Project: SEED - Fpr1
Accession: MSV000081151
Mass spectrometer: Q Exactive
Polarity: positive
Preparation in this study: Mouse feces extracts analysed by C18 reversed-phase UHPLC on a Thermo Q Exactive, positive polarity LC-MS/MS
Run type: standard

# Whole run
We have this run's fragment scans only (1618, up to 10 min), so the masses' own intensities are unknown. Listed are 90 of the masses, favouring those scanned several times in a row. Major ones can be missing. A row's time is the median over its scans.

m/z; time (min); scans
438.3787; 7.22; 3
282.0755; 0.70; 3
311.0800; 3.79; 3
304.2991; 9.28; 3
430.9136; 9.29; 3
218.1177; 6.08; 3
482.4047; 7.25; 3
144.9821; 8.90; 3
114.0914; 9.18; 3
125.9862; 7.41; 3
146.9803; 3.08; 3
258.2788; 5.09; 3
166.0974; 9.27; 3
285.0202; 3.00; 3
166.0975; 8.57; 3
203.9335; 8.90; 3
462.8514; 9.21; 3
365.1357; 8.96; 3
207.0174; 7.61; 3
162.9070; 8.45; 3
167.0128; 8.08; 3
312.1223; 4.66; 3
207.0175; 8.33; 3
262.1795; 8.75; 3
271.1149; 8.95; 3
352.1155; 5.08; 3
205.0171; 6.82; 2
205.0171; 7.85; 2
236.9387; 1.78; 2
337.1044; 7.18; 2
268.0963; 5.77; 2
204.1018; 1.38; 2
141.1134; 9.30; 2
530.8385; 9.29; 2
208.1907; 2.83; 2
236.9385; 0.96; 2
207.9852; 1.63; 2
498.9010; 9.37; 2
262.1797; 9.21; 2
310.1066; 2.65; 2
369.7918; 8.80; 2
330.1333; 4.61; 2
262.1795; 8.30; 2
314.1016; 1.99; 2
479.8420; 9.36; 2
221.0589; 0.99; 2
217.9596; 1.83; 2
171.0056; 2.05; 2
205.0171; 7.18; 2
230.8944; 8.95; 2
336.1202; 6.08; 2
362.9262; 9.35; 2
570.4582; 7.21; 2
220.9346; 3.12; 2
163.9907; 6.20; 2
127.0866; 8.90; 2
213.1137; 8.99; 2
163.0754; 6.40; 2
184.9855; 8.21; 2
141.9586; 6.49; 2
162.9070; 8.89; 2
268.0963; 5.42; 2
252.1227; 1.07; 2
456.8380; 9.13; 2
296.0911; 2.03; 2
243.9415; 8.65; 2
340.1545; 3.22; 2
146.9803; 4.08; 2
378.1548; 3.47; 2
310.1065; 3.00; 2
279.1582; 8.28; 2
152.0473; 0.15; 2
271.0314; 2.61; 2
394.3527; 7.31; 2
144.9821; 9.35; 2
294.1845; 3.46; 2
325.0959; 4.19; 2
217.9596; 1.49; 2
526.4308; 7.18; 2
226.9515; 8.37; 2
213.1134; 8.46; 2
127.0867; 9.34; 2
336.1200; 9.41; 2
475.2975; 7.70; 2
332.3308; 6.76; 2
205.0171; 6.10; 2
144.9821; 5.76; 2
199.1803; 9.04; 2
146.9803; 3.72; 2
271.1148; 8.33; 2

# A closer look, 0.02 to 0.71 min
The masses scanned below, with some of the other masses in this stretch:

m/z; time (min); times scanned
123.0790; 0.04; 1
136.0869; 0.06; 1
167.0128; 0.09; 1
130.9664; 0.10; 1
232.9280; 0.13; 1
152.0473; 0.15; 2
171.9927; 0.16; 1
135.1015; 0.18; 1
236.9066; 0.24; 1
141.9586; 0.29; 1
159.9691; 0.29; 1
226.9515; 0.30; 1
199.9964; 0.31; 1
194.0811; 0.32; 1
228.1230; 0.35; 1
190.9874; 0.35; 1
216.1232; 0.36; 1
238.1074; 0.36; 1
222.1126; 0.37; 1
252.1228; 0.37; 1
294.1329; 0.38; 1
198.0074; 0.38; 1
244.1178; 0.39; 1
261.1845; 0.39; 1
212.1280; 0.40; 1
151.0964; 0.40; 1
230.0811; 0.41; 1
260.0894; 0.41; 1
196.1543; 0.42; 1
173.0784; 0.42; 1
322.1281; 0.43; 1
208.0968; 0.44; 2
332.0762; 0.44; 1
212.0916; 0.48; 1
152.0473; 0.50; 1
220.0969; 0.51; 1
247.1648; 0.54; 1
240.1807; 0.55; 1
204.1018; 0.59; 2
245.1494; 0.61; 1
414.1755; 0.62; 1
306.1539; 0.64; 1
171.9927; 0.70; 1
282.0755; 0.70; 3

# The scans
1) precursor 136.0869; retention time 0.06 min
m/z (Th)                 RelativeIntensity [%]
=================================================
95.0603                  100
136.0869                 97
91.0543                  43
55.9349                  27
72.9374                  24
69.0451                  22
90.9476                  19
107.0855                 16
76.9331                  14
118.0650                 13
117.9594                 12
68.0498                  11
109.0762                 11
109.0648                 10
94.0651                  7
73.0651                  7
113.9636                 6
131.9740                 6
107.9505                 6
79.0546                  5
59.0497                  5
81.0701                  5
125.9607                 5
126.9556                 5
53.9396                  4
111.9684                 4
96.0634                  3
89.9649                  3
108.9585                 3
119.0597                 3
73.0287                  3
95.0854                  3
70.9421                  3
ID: Ion formula C7H10N3+; adduct and structure open.

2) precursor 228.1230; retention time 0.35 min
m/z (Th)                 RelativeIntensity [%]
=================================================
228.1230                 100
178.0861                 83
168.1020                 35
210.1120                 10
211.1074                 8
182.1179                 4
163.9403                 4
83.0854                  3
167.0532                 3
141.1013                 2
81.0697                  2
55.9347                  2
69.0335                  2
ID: Ion C11H18NO4+, likely [M+H]+ of C11H17NO4; structure open. (p = 0.81).
Peak formulas, by exact mass:
  228.1230: C11H18NO4+ precursor
  210.1120: C11H16NO3+ loss of H2O
  182.1179: C10H16NO2+ loss of CH2O2
  178.0861: C10H12NO2+
  168.1020: C9H14NO2+ loss of C2H4O2
  83.0854: C6H11+

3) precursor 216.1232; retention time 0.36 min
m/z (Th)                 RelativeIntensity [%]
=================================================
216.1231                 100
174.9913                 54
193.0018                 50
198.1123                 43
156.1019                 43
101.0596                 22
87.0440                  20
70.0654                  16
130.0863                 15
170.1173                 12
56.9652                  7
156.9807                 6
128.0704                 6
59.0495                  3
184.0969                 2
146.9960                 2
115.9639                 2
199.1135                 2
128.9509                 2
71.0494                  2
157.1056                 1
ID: Ion C10H18NO4+, likely [M+H]+ of C10H17NO4; structure open. (p = 0.97).
Peak formulas, by exact mass:
  216.1231: C10H18NO4+ precursor
  198.1123: C10H16NO3+ loss of H2O
  170.1173: C9H16NO2+ loss of CH2O2
  156.1019: C8H14NO2+ loss of C2H4O2
  130.0863: C6H12NO2+ loss of C4H6O2
  128.0704: C6H10NO2+ loss of C4H8O2
  101.0596: C5H9O2+
  87.0440: C4H7O2+
  70.0654: C4H8N+
  59.0495: C3H7O+

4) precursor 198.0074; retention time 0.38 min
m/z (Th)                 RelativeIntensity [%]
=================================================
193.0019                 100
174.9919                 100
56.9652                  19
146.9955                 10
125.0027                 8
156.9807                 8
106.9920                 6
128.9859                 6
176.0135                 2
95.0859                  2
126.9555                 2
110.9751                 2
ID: Likely calcium adduct ion: CaC6H8NO4+. (p = 0.94)

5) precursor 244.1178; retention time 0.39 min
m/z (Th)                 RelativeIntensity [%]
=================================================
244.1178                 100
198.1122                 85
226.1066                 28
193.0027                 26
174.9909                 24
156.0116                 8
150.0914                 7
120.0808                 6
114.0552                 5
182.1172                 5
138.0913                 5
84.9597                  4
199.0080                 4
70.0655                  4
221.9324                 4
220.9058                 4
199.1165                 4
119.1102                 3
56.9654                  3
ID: Ion C11H18NO5+, likely [M+H]+ of C11H17NO5; structure open. (p = 0.86).
Peak formulas, by exact mass:
  244.1178: C11H18NO5+ precursor
  226.1066: C11H16NO4+ loss of H2O
  198.1122: C10H16NO3+ loss of CH2O2
  182.1172: C10H16NO2+ loss of CH2O3
  150.0914: C9H12NO+ loss of C2H6O4
  138.0913: C8H12NO+
  120.0808: C8H10N+
  114.0552: C5H8NO2+
  70.0655: C4H8N+

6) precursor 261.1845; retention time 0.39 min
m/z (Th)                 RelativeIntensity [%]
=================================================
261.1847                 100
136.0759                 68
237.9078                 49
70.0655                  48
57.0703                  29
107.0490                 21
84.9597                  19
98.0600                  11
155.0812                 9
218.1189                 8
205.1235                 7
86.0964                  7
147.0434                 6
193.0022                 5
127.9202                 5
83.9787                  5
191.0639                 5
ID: Not annotated.

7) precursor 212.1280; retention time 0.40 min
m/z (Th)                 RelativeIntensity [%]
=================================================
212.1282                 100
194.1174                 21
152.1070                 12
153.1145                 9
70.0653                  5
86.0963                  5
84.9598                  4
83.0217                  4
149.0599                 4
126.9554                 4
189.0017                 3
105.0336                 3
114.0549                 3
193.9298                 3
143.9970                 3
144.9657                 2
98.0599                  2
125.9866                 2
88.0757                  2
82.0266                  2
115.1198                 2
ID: Ion C11H18NO3+, likely [M+H]+ of C11H17NO3; structure open. (p = 0.84).
Peak formulas, by exact mass:
  212.1282: C11H18NO3+ precursor
  194.1174: C11H16NO2+ loss of H2O
  152.1070: C9H14NO+ loss of C2H4O2
  149.0599: C9H9O2+
  114.0549: C5H8NO2+ loss of C6H10O
  105.0336: C7H5O+
  98.0599: C5H8NO+
  88.0757: C4H10NO+
  86.0963: C5H12N+
  70.0653: C4H8N+

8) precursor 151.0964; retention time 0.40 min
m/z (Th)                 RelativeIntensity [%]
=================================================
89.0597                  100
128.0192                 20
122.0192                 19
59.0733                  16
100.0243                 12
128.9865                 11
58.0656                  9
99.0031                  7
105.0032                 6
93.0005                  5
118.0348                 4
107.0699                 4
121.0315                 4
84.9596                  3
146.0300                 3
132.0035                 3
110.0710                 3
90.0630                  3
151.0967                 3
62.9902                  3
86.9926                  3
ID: Likely Triethylene glycol, OCCOCCOCCO (C6H14O4, [M+H]+). (p = 0.78).
Peak formulas, by exact mass:
  151.0967: C6H15O4+ precursor
  89.0597: C4H9O2+ (*CCOCCO)
Chance of each structure for C6H14O4 [M+H]+:
  Triethylene glycol, OCCOCCOCCO 78%
  none of these 22%

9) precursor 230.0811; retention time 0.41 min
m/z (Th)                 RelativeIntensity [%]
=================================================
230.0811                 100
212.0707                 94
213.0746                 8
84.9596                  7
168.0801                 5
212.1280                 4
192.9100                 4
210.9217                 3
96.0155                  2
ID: Ion C13H12NO3+, likely [M+H]+ of C13H11NO3; structure open. (p = 0.97).
Peak formulas, by exact mass:
  230.0811: C13H12NO3+ precursor
  212.0707: C13H10NO2+ loss of H2O
  168.0801: C12H10N+ loss of CH2O3

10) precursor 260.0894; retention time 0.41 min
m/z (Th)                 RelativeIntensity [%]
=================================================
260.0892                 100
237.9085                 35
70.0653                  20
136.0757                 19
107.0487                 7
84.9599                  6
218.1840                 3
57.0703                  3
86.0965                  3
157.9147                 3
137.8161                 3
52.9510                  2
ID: Tentative composition C12H15NNaO4+. This ion alone may not settle the call. (p = 0.76).
Peak formulas, by exact mass:
  260.0892: C12H15NNaO4+ precursor
  136.0757: C8H10NO+
  107.0487: C7H7O+
  86.0965: C5H12N+
  70.0653: C4H8N+
  57.0703: C4H9+

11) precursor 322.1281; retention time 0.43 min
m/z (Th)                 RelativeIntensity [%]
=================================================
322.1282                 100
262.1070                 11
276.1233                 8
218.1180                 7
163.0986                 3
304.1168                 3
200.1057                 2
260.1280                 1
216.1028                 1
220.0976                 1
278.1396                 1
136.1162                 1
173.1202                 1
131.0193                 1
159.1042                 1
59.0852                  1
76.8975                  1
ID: Ion C16H20NO6+, likely [M+H]+ of C16H19NO6; structure open. (p = 0.92).
Peak formulas, by exact mass:
  322.1282: C16H20NO6+ precursor
  304.1168: C16H18NO5+ loss of H2O
  278.1396: C15H20NO4+ loss of CO2
  276.1233: C15H18NO4+ loss of CH2O2
  262.1070: C14H16NO4+ loss of C2H4O2
  260.1280: C15H18NO3+ loss of CH2O3
  220.0976: C12H14NO3+
  218.1180: C13H16NO2+
  216.1028: C13H14NO2+
  200.1057: C13H14NO+
  163.0986: C10H13NO+•
  59.0852: C4H11+

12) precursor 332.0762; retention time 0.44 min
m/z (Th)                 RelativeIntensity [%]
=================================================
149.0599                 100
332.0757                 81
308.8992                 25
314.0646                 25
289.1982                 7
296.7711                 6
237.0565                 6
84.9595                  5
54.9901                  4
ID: Mass differences fit H2O to 314.0646. Tentative formulas, best first: C16H14NO7+, score 0.94. If right, neutral C16H13NO7, [M+H]+. Under C16H14NO7+: assigned ions: 314.0646 C16H12NO6+, 149.0599 C9H9O2+.

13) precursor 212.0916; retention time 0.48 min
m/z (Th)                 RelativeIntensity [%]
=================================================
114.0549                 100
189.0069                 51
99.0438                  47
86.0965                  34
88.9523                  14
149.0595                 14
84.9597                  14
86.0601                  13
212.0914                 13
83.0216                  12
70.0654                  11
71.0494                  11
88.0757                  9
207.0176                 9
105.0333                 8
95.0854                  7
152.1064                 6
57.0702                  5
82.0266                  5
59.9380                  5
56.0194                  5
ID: Ion formula C10H14NO4+; adduct and structure open. (p = 0.98).
Peak formulas, by exact mass:
  212.0914: C10H14NO4+ precursor
  149.0595: C9H9O2+ loss of CH5NO2
  114.0549: C5H8NO2+ loss of C5H6O2
  105.0333: C7H5O+
  99.0438: C5H7O2+
  95.0854: C7H11+
  88.0757: C4H10NO+
  86.0601: C4H8NO+
  71.0494: C4H7O+
  70.0654: C4H8N+
  57.0702: C4H9+

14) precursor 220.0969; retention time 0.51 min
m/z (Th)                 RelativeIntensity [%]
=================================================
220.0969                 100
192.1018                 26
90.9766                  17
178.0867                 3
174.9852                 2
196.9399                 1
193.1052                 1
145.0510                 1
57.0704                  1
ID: Tentative composition C12H14NO3+. (p = 0.83).
Peak formulas, by exact mass:
  220.0969: C12H14NO3+ precursor
  192.1018: C11H14NO2+ loss of CO
  178.0867: C10H12NO2+ loss of C2H2O

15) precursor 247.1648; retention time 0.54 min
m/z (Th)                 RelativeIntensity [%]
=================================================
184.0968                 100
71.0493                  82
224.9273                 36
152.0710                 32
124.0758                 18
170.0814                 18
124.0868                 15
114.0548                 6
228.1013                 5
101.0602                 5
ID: Ion C11H23N2O4+, likely [M+NH4]+ of C11H19NO4; structure open. (p = 0.85).
Peak formulas, by exact mass:
  184.0968: C9H14NO3+
  170.0814: C8H12NO3+
  152.0710: C8H10NO2+
  124.0758: C7H10NO+
  114.0548: C5H8NO2+
  101.0602: C5H9O2+
  71.0493: C4H7O+

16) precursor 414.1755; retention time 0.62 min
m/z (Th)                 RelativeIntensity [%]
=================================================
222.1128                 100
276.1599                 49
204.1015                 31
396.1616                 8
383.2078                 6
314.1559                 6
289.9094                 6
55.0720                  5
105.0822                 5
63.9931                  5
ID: Ion C19H28NO9+, likely [M+H]+ of C19H27NO9; structure open. (p = 0.72).
Peak formulas, by exact mass:
  276.1599: C16H22NO3+
  222.1128: C12H16NO3+
  204.1015: C12H14NO2+

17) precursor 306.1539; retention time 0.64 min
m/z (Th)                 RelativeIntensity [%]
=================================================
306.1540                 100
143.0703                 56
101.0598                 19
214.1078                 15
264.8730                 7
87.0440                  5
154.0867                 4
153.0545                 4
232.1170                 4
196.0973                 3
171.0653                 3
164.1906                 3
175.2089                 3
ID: Tentative formulas, best first: C13H24NO7+, score 0.74. Under C13H24NO7+: fragments: 232.1170 C10H18NO5+, 214.1078 C10H16NO4+, 196.0973 C10H14NO3+, 171.0653 C8H11O4+, 154.0867 C8H12NO2+, 153.0545 C8H9O3+, 143.0703 C7H11O3+, 101.0598 C5H9O2+, 87.0440 C4H7O2+.

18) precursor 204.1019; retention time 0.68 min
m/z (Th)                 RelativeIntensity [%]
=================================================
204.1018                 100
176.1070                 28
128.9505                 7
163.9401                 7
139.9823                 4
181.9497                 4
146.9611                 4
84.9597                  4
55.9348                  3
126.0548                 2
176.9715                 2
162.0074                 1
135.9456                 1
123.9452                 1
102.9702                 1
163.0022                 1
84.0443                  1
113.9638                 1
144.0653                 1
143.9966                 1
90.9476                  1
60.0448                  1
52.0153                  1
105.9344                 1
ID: Reads as inorganic or metal-containing ion. This scan alone may not settle the call. (p = 0.77)

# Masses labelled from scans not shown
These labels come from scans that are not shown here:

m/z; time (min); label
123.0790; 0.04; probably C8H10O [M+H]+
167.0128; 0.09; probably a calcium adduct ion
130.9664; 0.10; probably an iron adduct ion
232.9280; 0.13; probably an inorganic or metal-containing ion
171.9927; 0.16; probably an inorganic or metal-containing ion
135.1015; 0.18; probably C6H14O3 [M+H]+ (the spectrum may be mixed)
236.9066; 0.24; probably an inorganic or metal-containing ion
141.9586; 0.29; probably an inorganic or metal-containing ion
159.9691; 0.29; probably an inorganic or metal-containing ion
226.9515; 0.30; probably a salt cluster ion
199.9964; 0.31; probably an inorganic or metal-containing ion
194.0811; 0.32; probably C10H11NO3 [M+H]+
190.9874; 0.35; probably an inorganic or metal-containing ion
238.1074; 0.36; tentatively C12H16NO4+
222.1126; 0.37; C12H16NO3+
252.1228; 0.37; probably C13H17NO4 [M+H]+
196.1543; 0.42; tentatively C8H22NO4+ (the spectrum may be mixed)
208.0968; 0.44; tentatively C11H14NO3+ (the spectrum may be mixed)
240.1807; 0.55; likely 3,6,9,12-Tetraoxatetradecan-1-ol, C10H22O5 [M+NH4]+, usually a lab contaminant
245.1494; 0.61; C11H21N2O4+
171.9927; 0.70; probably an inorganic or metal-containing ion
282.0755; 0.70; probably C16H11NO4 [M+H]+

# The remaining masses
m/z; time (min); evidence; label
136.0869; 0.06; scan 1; probably C7H10N3+
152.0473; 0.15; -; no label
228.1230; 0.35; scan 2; probably C11H17NO4 [M+H]+
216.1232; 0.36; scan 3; probably C10H17NO4 [M+H]+
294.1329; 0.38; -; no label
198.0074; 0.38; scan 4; probably a calcium adduct ion
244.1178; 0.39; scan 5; probably C11H17NO5 [M+H]+
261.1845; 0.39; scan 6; no label
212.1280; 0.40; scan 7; probably C11H17NO3 [M+H]+
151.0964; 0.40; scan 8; likely Triethylene glycol, C6H14O4 [M+H]+, usually a lab contaminant
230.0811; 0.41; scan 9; probably C13H11NO3 [M+H]+
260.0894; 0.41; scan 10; tentatively C12H15NNaO4+
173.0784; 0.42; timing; probably [M+Na]+ of the molecule that gives 151.0964 (likely Triethylene glycol), usually a lab contaminant
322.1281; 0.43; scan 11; probably C16H19NO6 [M+H]+
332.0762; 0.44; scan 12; no label
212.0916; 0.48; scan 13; C10H14NO4+
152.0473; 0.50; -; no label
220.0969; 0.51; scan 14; tentatively C12H14NO3+
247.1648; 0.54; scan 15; probably C11H19NO4 [M+NH4]+
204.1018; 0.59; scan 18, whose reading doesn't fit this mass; no label
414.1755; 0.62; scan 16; probably C19H27NO9 [M+H]+
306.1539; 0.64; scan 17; no label

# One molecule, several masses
- At 0.40 min, 2 masses probably come from one molecule, likely Triethylene glycol (C6H14O4), usually a lab contaminant: 151.0964 [M+H]+ and 173.0784 [M+Na]+.